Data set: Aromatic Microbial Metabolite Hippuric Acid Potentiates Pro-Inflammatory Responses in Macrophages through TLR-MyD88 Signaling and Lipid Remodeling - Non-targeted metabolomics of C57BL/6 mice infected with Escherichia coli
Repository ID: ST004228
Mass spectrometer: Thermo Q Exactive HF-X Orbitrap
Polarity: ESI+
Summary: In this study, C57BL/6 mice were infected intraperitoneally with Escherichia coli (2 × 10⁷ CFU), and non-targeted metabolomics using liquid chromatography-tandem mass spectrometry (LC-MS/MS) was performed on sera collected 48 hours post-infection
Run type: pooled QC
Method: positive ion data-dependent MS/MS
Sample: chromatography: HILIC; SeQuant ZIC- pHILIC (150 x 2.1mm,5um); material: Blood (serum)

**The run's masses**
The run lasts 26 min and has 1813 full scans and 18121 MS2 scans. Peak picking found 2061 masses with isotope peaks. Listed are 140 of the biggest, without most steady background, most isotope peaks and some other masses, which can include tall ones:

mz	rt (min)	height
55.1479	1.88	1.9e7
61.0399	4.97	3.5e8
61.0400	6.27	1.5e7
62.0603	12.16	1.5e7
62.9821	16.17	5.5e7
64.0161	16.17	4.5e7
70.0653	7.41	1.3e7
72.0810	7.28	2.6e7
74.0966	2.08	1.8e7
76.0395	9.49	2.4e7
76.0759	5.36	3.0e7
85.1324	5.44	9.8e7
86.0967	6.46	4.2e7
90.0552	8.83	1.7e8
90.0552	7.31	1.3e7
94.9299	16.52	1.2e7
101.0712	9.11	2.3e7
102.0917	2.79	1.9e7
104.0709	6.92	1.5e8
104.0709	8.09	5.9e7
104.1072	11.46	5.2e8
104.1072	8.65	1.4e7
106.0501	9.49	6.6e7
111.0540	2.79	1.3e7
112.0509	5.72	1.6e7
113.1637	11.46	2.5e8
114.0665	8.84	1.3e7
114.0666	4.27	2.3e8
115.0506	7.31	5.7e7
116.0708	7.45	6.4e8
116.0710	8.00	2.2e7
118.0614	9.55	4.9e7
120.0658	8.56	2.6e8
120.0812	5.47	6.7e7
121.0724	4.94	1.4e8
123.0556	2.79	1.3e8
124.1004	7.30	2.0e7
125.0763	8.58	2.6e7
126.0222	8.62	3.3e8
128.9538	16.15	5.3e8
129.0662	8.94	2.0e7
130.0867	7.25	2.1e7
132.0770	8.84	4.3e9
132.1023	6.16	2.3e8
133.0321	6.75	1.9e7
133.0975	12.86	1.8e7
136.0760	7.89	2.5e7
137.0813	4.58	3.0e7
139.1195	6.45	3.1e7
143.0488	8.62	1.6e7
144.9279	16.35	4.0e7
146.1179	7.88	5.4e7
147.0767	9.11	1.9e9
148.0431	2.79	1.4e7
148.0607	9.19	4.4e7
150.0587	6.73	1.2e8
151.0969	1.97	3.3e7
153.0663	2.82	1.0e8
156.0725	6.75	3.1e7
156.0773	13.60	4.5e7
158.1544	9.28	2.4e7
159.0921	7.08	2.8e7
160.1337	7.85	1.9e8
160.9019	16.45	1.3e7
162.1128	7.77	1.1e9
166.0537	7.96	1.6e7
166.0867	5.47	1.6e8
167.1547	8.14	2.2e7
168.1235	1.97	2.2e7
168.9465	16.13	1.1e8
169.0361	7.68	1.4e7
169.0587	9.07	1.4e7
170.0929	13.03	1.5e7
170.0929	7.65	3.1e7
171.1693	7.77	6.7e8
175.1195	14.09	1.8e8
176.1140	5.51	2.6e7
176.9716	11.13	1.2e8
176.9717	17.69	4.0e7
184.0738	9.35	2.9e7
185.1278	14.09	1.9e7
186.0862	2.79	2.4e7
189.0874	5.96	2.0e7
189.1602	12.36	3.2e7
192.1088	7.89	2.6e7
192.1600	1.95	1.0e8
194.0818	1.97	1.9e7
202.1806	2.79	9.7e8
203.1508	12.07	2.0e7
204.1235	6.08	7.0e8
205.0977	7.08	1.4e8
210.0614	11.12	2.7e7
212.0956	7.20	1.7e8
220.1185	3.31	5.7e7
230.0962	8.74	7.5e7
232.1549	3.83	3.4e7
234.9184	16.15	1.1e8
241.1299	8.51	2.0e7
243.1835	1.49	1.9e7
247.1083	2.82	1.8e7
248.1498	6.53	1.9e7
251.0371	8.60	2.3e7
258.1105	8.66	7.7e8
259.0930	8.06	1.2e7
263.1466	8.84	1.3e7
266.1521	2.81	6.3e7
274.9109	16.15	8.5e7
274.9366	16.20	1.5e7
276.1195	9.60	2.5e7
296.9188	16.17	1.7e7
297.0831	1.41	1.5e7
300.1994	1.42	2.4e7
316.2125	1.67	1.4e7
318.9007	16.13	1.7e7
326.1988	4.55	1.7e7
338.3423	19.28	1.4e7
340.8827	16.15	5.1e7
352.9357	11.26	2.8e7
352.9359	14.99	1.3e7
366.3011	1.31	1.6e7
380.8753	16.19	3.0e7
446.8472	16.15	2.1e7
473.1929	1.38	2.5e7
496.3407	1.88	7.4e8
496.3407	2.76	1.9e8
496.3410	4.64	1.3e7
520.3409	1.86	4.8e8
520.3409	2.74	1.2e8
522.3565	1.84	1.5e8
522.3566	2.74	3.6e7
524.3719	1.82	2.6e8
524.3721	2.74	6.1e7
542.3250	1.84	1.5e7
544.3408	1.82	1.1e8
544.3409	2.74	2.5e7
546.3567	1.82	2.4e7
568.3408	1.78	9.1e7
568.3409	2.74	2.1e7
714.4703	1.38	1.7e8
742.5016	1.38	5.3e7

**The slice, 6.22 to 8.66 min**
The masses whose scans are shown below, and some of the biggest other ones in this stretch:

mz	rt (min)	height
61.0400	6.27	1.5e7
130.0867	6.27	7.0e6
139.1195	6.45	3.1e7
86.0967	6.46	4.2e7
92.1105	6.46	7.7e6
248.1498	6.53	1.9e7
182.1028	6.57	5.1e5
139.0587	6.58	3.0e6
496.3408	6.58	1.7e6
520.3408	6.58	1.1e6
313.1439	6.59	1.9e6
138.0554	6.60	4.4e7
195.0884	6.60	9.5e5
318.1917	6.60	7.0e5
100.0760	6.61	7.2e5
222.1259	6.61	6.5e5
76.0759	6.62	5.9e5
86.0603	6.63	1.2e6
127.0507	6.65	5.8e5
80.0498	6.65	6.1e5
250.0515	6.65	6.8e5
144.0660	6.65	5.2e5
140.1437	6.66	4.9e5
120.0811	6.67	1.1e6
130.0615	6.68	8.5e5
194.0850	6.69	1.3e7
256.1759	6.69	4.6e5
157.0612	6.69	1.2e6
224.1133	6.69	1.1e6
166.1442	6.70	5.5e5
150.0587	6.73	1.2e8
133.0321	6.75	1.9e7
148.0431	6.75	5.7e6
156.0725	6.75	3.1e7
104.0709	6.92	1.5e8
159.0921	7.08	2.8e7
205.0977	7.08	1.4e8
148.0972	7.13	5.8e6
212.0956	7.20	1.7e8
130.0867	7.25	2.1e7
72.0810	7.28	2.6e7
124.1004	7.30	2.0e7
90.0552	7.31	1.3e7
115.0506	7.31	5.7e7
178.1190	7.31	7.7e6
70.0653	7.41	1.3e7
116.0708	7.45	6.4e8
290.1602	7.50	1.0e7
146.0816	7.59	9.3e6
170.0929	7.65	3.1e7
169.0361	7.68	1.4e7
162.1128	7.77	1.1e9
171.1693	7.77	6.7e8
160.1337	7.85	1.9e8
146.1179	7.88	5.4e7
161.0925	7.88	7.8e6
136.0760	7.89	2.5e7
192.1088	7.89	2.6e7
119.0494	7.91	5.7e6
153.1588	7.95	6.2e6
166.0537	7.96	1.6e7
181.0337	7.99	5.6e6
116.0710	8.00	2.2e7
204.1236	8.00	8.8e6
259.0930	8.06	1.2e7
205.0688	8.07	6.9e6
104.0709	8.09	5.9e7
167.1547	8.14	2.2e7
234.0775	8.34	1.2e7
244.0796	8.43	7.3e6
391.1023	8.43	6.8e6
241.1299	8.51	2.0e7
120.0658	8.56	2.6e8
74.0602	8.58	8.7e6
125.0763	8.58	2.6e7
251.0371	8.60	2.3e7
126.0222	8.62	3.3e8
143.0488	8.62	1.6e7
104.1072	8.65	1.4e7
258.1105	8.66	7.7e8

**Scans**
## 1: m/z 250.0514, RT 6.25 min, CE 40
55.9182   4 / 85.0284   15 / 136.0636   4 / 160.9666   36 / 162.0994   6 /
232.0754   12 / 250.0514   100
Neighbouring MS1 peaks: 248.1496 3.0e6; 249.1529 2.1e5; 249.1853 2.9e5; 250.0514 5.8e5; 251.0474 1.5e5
Composition C7H17KNO4S+; not identified further. Another ion of the same compound would help confirm this. (p = 0.93).
Peak formulas, by exact mass:
  250.0514 precursor
  160.9666 C3H6KO3S+
  85.0284 C4H5O2+

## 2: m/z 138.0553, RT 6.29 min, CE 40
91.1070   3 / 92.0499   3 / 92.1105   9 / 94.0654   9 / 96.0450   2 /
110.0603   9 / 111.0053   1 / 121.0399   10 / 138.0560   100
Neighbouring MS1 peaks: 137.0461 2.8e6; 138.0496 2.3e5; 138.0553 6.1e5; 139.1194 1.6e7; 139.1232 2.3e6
Composition C7H8NO2+; not identified further. The spectrum may be mixed.

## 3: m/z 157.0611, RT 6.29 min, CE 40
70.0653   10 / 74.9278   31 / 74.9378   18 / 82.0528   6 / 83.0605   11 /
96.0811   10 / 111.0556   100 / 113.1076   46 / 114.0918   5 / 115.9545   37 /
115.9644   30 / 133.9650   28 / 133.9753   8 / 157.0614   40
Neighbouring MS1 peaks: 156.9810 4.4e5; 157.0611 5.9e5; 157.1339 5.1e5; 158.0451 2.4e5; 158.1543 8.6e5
[M+H]+ of C6H8N2O3; best candidate, uncertain: O=C(O)C(O)Cc1c[nH]cn1. Some main peaks are unassigned, so the spectrum may be mixed. The spectrum may be mixed.

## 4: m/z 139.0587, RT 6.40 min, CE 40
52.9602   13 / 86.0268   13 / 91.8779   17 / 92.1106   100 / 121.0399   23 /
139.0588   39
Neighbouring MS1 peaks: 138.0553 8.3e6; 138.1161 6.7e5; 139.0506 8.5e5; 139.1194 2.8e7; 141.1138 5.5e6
Best ion formula, uncertain: C7H8NO2+. The selected precursor is its M+1 isotope peak. The spectrum may be mixed.

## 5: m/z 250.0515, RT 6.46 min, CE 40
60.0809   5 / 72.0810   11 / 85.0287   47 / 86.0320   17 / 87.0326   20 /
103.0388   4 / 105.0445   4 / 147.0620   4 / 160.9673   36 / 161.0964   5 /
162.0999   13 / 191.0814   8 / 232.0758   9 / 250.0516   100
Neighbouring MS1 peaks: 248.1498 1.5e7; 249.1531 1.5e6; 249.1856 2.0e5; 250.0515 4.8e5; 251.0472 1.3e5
Composition C7H17KNO4S+; not identified further. Another ion of the same compound would help confirm this. (p = 0.93).
Peak formulas, by exact mass:
  250.0516 precursor
  160.9673 C3H6KO3S+
  103.0388 C4H7O3+
  85.0287 C4H5O2+
  72.0810 C4H10N+
  60.0809 C3H10N+

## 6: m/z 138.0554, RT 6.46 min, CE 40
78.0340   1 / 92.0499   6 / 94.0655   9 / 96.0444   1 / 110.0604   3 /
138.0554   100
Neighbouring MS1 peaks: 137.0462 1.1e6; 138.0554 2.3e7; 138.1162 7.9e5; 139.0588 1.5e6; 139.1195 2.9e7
Composition C7H8NO2+; not identified further. (p = 1.00). Class: Pyridines and derivatives.
Peak formulas, by exact mass:
  138.0554 precursor
  110.0604 C6H8NO+
  96.0444 C5H6NO+
  94.0655 C6H8N+
  92.0499 C6H6N+
  78.0340 C5H4N+

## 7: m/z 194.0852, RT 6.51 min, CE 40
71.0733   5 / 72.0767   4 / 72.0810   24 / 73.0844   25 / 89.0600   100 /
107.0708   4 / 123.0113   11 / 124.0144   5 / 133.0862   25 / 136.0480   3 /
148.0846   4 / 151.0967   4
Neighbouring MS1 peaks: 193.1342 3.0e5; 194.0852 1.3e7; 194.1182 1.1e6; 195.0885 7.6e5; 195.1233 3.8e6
Best ion formula, uncertain: C7H16NO3S+. (p = 0.73).
Peak formulas, by exact mass:
  133.0862 C6H13O3+
  123.0113 C3H7O3S+
  107.0708 C4H11O3+
  89.0600 C4H9O2+
  72.0810 C4H10N+

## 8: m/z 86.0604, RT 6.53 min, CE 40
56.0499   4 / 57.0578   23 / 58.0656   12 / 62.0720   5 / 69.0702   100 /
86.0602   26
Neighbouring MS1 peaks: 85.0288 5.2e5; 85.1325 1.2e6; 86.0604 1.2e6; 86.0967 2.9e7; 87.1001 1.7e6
Composition C4H8NO+; not identified further. A better scan would help confirm this. The spectrum may be mixed.

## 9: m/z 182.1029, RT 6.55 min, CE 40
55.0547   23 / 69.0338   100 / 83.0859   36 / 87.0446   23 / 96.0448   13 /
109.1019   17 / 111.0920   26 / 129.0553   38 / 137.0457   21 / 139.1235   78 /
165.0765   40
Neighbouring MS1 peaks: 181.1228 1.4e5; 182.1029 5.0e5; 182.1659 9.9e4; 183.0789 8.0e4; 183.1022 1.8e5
Composition C6H16NO5+; not identified further. (p = 1.00).
Peak formulas, by exact mass:
  165.0765 C6H13O5+
  137.0457 C4H9O5+
  129.0553 C6H9O3+
  87.0446 C4H7O2+
  69.0338 C4H5O+
  55.0547 C4H7+
Structure candidates for C6H12O5 [M+NH4]+, most likely first:
  1,5-anhydro-glucitol, OCC1OCC(O)C(O)C1O (22%)
  2-[(1R)-1,2-dihydroxyethyl]oxolane-3,4-diol, OCC(O)C1OCC(O)C1O (4%)
  Arabino-2-deoxyhexose, OCC1OC(O)CC(O)C1O (4%)
  not listed (70%)

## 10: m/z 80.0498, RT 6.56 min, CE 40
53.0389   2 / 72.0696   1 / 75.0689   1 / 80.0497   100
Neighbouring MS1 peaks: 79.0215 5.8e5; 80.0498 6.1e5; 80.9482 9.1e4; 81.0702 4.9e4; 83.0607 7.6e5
Composition C5H6N+; not identified further. (p = 0.92).
Peak formulas, by exact mass:
  80.0497 precursor
  53.0389 C4H5+

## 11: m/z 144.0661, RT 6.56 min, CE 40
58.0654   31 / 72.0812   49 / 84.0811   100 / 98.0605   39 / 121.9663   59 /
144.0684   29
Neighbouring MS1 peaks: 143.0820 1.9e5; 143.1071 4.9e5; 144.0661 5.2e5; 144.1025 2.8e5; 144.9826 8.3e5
Composition C6H10NO3+; not identified further. May be an in-source fragment. (p = 0.98).
Peak formulas, by exact mass:
  98.0605 C5H8NO+
  72.0812 C4H10N+
  58.0654 C3H8N+

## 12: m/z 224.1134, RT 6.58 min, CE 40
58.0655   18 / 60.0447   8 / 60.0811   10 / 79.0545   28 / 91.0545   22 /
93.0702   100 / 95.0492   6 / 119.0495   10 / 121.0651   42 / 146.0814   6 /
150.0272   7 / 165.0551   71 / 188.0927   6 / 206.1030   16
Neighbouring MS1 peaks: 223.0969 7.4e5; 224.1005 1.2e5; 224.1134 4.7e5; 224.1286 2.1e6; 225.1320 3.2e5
Ion C8H18NO6+, likely [M+H]+ of C8H17NO6; structure open. (p = 0.99). Class: Organooxygen compounds.
Peak formulas, by exact mass:
  206.1030 C8H16NO5+
  188.0927 C8H14NO4+
  146.0814 C6H12NO3+
  95.0492 C6H7O+
  93.0702 C7H9+
  91.0545 C7H7+
  79.0545 C6H7+
  60.0811 C3H10N+
  60.0447 C2H6NO+
  58.0655 C3H8N+
Structure candidates for C8H17NO6 [M+H]+, most likely first:
  N-(1,3,4,5,6-pentahydroxyhexan-2-yl)acetamide, CC(=O)NC(CO)C(O)C(O)C(O)CO (23%)
  N-[(2S,3R,4R,5R)-2,3,4,5,6-pentahydroxyhexyl]acetamide, CC(=O)NCC(O)C(O)C(O)C(O)CO (11%)
  CC(=O)NCC(O)OC(CO)C(O)CO (5%)
  not listed (61%)

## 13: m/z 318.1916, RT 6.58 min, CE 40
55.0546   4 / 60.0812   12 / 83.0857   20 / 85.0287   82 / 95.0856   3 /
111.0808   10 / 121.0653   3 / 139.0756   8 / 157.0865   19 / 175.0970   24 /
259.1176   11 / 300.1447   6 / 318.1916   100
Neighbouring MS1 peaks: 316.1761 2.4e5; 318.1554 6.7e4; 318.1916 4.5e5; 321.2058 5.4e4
A weak lead: CAR 8:1;O2, C15H27NO6, [M+H]+. (p = 0.69).
Peak formulas, by exact mass:
  318.1916 precursor
  259.1176 C12H19O6+
  175.0970 C8H15O4+
  157.0865 C8H13O3+
  139.0756 C8H11O2+
  111.0808 C7H11O+
  85.0287 C4H5O2+
  83.0857 C6H11+
  60.0812 C3H10N+
  55.0546 C4H7+

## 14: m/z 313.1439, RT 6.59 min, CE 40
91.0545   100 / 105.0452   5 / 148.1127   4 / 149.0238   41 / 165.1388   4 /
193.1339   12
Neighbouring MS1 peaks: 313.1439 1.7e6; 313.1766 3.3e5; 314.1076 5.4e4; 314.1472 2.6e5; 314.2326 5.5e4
Likely Benzyl butyl phthalate, CCCCOC(=O)c1ccccc1C(=O)OCc1ccccc1 or a close isomer (C19H20O4, [M+H]+). (p = 0.85). Class: Benzene and substituted derivatives.
Peak formulas, by exact mass:
  149.0238 C8H5O3+
  91.0545 C7H7+

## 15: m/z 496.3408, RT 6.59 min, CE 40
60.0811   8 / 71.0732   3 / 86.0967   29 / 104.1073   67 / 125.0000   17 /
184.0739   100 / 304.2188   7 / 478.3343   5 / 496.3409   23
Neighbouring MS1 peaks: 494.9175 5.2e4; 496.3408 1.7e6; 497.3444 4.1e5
Lipid: LPC 16:0 (C24H50NO7P, [M+H]+). Branching and the place of the chain on the backbone are not determined.
Peak formulas, by exact mass:
  496.3409 precursor
  184.0739 C5H15NO4P+
  125.0000 C2H6O4P+
  104.1073 C5H14NO+
  86.0967 C5H12N+
  60.0811 C3H10N+

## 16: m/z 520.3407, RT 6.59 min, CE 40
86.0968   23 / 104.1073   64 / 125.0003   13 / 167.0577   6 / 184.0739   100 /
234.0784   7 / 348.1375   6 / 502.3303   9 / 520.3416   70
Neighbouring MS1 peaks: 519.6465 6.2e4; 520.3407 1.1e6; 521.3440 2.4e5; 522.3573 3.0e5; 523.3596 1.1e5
LPC 18:2, C26H50NO7P, [M+H]+; lysophosphatidylcholine by its class-specific fragments. The chain is known only by its carbons and double bonds.
Peak formulas, by exact mass:
  520.3416 precursor
  502.3303 C26H49NO6P+
  184.0739 C5H15NO4P+
  125.0003 C2H6O4P+
  104.1073 C5H14NO+
  86.0968 C5H12N+

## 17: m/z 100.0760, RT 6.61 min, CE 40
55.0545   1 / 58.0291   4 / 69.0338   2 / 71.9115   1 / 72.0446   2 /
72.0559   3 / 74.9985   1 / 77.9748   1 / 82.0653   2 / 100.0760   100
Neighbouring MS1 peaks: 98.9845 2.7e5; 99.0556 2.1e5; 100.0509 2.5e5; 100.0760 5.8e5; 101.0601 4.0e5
Ion C5H10NO+, likely [M+H]+ of C5H9NO; structure open. (p = 0.74).
Peak formulas, by exact mass:
  100.0760 precursor
  82.0653 C5H8N+
  72.0446 C3H6NO+
  69.0338 C4H5O+
  58.0291 C2H4NO+
  55.0545 C4H7+

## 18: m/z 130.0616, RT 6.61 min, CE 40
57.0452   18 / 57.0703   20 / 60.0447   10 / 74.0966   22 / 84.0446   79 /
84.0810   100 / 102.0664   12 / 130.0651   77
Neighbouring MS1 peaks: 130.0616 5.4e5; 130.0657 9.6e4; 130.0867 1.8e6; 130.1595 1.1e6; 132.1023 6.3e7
By mass alone: 102.0664 C3H8N3O+, 84.0446 C4H6NO+, 60.0447 C2H6NO+, 57.0703 C4H9+, 57.0452 C2H5N2+. Formula: undetermined. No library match. The spectrum may be mixed.

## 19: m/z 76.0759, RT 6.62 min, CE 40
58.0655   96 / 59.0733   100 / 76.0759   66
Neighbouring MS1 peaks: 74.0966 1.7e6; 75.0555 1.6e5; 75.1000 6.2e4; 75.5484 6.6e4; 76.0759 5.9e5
Trimethylamine N-oxide, C[N+](C)(C)[O-]; C3H9NO, [M+H]+. No standard was run. (p = 0.90).
Peak formulas, by exact mass:
  76.0759 precursor
  58.0655 C3H8N+
Structure candidates for C3H9NO [M+H]+, most likely first:
  Trimethylamine N-oxide, C[N+](C)(C)[O-] (90%)
  not listed (10%)

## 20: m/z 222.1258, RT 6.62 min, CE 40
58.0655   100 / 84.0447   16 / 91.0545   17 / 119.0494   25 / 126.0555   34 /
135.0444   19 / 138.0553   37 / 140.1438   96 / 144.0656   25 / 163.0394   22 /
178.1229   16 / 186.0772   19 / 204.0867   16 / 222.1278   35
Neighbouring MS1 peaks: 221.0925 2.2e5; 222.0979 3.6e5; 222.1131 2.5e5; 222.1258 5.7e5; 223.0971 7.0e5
By mass alone: 140.1438 C9H18N+, 138.0553 C7H8NO2+, 126.0555 C6H8NO2+, 91.0545 C7H7+, 84.0447 C4H6NO+, 58.0655 C3H8N+. Formula: undetermined. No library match. The spectrum may be mixed.

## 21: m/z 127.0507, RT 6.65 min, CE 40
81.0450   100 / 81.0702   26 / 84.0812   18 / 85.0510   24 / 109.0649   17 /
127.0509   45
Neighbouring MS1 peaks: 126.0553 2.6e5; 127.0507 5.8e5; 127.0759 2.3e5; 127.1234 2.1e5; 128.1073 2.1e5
Ion C5H7N2O2+, likely [M+H]+ of C5H6N2O2; structure open. (p = 0.78) The spectrum may be mixed.
Peak formulas, by exact mass:
  127.0509 precursor
  81.0450 C4H5N2+

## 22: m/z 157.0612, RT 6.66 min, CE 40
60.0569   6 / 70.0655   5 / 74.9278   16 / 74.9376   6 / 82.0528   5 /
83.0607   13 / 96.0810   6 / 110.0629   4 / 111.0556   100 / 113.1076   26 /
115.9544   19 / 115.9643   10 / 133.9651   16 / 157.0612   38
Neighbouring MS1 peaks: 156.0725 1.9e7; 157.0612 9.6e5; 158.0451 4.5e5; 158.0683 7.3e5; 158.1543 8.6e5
[M+H]+ of C6H8N2O3; best candidate, uncertain: O=C(O)C(O)Cc1c[nH]cn1. (p = 0.53) The spectrum may be mixed.
Peak formulas, by exact mass:
  157.0612 precursor
  111.0556 C5H7N2O+
  83.0607 C4H7N2+
  70.0655 C4H8N+
Structure candidates for C6H8N2O3 [M+H]+, most likely first:
  O=C(O)C(O)Cc1c[nH]cn1 (53%)
  not listed (47%)

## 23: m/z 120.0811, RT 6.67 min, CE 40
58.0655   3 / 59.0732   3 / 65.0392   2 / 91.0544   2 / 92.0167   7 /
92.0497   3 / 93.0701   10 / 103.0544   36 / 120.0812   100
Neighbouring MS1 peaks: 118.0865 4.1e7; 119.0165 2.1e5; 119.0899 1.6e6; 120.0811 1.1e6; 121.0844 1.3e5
Composition C8H10N+; not identified further. May be an in-source fragment. (p = 1.00).
Peak formulas, by exact mass:
  120.0812 precursor
  103.0544 C8H7+
  93.0701 C7H9+
  92.0497 C6H6N+
  91.0544 C7H7+
  65.0392 C5H5+

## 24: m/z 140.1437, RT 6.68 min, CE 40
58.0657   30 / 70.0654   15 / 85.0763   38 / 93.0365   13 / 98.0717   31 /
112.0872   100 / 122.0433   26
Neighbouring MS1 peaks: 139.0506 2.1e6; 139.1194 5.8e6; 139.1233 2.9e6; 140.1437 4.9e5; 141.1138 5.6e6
Best ion formula, uncertain: C9H18N+. The spectrum may be mixed.

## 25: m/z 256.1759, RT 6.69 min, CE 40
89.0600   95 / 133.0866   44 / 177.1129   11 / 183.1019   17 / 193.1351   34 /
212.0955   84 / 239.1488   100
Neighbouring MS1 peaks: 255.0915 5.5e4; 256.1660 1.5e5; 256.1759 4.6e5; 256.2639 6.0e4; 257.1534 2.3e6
Likely pentaethylene glycol, OCCOCCOCCOCCOCCO or a close isomer (C10H22O6, [M+NH4]+). (p = 0.71). Class: Organooxygen compounds.
Peak formulas, by exact mass:
  239.1488 C10H23O6+
  177.1129 C8H17O4+
  133.0866 C6H13O3+
  89.0600 C4H9O2+
Structure candidates for C10H22O6 [M+NH4]+, most likely first:
  pentaethylene glycol, OCCOCCOCCOCCOCCO (43%)
  not listed (57%)

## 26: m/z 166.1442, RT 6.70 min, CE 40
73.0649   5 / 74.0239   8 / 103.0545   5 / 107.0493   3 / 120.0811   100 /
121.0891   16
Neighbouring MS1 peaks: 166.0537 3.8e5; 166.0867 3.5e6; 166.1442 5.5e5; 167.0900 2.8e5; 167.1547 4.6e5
Best ion formula, uncertain: C7H20NO3+. The call may need more than this one scan. Some main peaks are unassigned, so the spectrum may be mixed. The spectrum may be mixed.

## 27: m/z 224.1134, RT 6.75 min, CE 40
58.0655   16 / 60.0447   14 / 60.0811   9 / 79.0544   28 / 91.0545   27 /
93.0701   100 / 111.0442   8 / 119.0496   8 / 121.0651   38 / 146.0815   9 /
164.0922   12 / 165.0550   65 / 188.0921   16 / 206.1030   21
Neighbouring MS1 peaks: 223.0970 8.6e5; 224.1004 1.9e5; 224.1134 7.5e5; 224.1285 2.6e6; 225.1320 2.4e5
Ion C8H18NO6+, likely [M+H]+ of C8H17NO6; structure open. (p = 0.99). Class: Organooxygen compounds.
Peak formulas, by exact mass:
  206.1030 C8H16NO5+
  188.0921 C8H14NO4+
  164.0922 C6H14NO4+
  146.0815 C6H12NO3+
  111.0442 C6H7O2+
  93.0701 C7H9+
  91.0545 C7H7+
  79.0544 C6H7+
  60.0811 C3H10N+
  60.0447 C2H6NO+
  58.0655 C3H8N+
Structure candidates for C8H17NO6 [M+H]+, most likely first:
  N-(1,3,4,5,6-pentahydroxyhexan-2-yl)acetamide, CC(=O)NC(CO)C(O)C(O)C(O)CO (23%)
  N-[(2S,3R,4R,5R)-2,3,4,5,6-pentahydroxyhexyl]acetamide, CC(=O)NCC(O)C(O)C(O)C(O)CO (11%)
  CC(=O)NCC(O)OC(CO)C(O)CO (5%)
  not listed (61%)

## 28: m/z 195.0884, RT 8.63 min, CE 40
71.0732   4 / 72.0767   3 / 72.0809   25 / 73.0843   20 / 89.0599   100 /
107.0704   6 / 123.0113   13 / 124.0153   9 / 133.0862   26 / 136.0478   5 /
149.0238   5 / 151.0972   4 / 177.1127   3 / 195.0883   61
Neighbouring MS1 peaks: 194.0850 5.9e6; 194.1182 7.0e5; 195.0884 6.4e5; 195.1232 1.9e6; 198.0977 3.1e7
By mass alone: 133.0862 C6H13O3+, 107.0704 C4H11O3+, 89.0599 C4H9O2+, 72.0809 C4H10N+. Ranked ion formulas (unconfirmed): C8H11N4O2+ 0.10. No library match. The spectrum may be mixed.

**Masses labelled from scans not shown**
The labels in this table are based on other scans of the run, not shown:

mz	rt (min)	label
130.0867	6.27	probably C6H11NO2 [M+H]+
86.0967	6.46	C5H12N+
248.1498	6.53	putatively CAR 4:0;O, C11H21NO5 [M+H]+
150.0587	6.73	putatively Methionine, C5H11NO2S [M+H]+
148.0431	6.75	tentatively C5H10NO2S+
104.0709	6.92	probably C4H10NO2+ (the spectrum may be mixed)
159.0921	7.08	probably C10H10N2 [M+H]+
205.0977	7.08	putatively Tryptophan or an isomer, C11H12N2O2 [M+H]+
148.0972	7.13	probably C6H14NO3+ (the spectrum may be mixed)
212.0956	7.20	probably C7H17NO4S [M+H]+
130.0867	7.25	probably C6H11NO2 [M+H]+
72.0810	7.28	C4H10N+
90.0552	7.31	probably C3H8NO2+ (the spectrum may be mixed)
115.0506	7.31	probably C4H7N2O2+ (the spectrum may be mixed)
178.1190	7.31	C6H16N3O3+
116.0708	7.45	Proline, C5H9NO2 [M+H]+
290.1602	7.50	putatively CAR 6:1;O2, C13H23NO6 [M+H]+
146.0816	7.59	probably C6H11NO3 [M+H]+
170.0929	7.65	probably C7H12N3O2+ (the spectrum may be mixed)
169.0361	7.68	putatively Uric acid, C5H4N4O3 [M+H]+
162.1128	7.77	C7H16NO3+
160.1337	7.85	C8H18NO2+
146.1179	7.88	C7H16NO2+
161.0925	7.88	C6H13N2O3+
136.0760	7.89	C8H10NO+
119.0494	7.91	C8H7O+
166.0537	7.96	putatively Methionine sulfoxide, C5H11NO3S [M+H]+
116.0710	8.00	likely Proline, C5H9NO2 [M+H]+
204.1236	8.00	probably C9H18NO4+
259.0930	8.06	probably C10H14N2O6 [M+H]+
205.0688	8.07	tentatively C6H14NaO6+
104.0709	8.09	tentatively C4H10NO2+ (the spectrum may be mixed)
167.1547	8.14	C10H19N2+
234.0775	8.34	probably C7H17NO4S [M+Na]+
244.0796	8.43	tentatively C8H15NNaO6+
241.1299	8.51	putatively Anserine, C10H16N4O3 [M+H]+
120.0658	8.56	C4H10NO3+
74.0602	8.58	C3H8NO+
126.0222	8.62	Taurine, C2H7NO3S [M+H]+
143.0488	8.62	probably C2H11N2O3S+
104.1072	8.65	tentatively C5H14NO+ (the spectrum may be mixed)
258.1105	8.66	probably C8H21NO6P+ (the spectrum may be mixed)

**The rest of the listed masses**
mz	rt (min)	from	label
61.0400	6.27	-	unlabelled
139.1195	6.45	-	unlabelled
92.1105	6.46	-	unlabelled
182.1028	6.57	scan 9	C6H16NO5+
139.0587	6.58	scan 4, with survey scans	probably an isotope peak of 138.0554
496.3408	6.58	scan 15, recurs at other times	LPC 16:0, C24H50NO7P [M+H]+ (perhaps background, or a peak's tail)
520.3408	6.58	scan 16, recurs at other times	LPC 18:2, C26H50NO7P [M+H]+ (perhaps background, or a peak's tail)
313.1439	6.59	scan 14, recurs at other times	likely Benzyl butyl phthalate or an isomer, C19H20O4 [M+H]+, usually a lab contaminant (perhaps background, or a peak's tail)
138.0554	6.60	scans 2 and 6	probably C7H8NO2+ (the spectrum may be mixed)
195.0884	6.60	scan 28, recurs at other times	unlabelled (perhaps background, or a peak's tail)
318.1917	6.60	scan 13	tentatively CAR 8:1;O2, C15H27NO6 [M+H]+
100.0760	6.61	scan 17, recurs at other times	probably C5H9NO [M+H]+ (perhaps background, or a peak's tail)
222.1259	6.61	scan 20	unlabelled
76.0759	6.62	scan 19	Trimethylamine N-oxide, C3H9NO [M+H]+
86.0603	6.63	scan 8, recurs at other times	probably C4H8NO+ (the spectrum may be mixed) (perhaps background, or a peak's tail)
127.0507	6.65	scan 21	probably C5H6N2O2 [M+H]+ (the spectrum may be mixed)
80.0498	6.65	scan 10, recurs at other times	C5H6N+ (perhaps background, or a peak's tail)
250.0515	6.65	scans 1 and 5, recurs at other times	probably C7H17KNO4S+ (perhaps background, or a peak's tail)
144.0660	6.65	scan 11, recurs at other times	C6H10NO3+ (perhaps background, or a peak's tail)
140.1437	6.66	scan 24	tentatively C9H18N+ (the spectrum may be mixed)
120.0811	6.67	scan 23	C8H10N+
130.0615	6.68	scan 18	unlabelled
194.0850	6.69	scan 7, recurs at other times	tentatively C7H16NO3S+ (perhaps background, or a peak's tail)
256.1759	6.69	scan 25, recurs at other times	likely pentaethylene glycol or an isomer, C10H22O6 [M+NH4]+, usually a lab contaminant (perhaps background, or a peak's tail)
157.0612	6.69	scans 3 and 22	tentatively O=C(O)C(O)Cc1c[nH]cn1, C6H8N2O3 [M+H]+ (the spectrum may be mixed)
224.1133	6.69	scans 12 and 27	probably C8H17NO6 [M+H]+
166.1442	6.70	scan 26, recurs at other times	tentatively C7H20NO3+ (the spectrum may be mixed) (perhaps background, or a peak's tail)
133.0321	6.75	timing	probably [M+H-NH3]+ of the molecule that gives 150.0587 (putatively Methionine)
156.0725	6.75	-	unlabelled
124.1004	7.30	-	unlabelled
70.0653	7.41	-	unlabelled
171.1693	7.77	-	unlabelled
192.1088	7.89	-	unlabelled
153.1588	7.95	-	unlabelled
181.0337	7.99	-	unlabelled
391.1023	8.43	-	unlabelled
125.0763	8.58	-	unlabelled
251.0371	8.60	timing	probably [2M+H]+ of the molecule that gives 126.0222 (Taurine)

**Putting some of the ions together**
- At 6.73 min, 2 masses probably come from one molecule, putatively Methionine (C5H11NO2S): 150.0587 [M+H]+ and 133.0321 [M+H-NH3]+.
- At 8.62 min, 2 masses probably come from one molecule, Taurine (C2H7NO3S): 126.0222 [M+H]+ and 251.0371 [2M+H]+.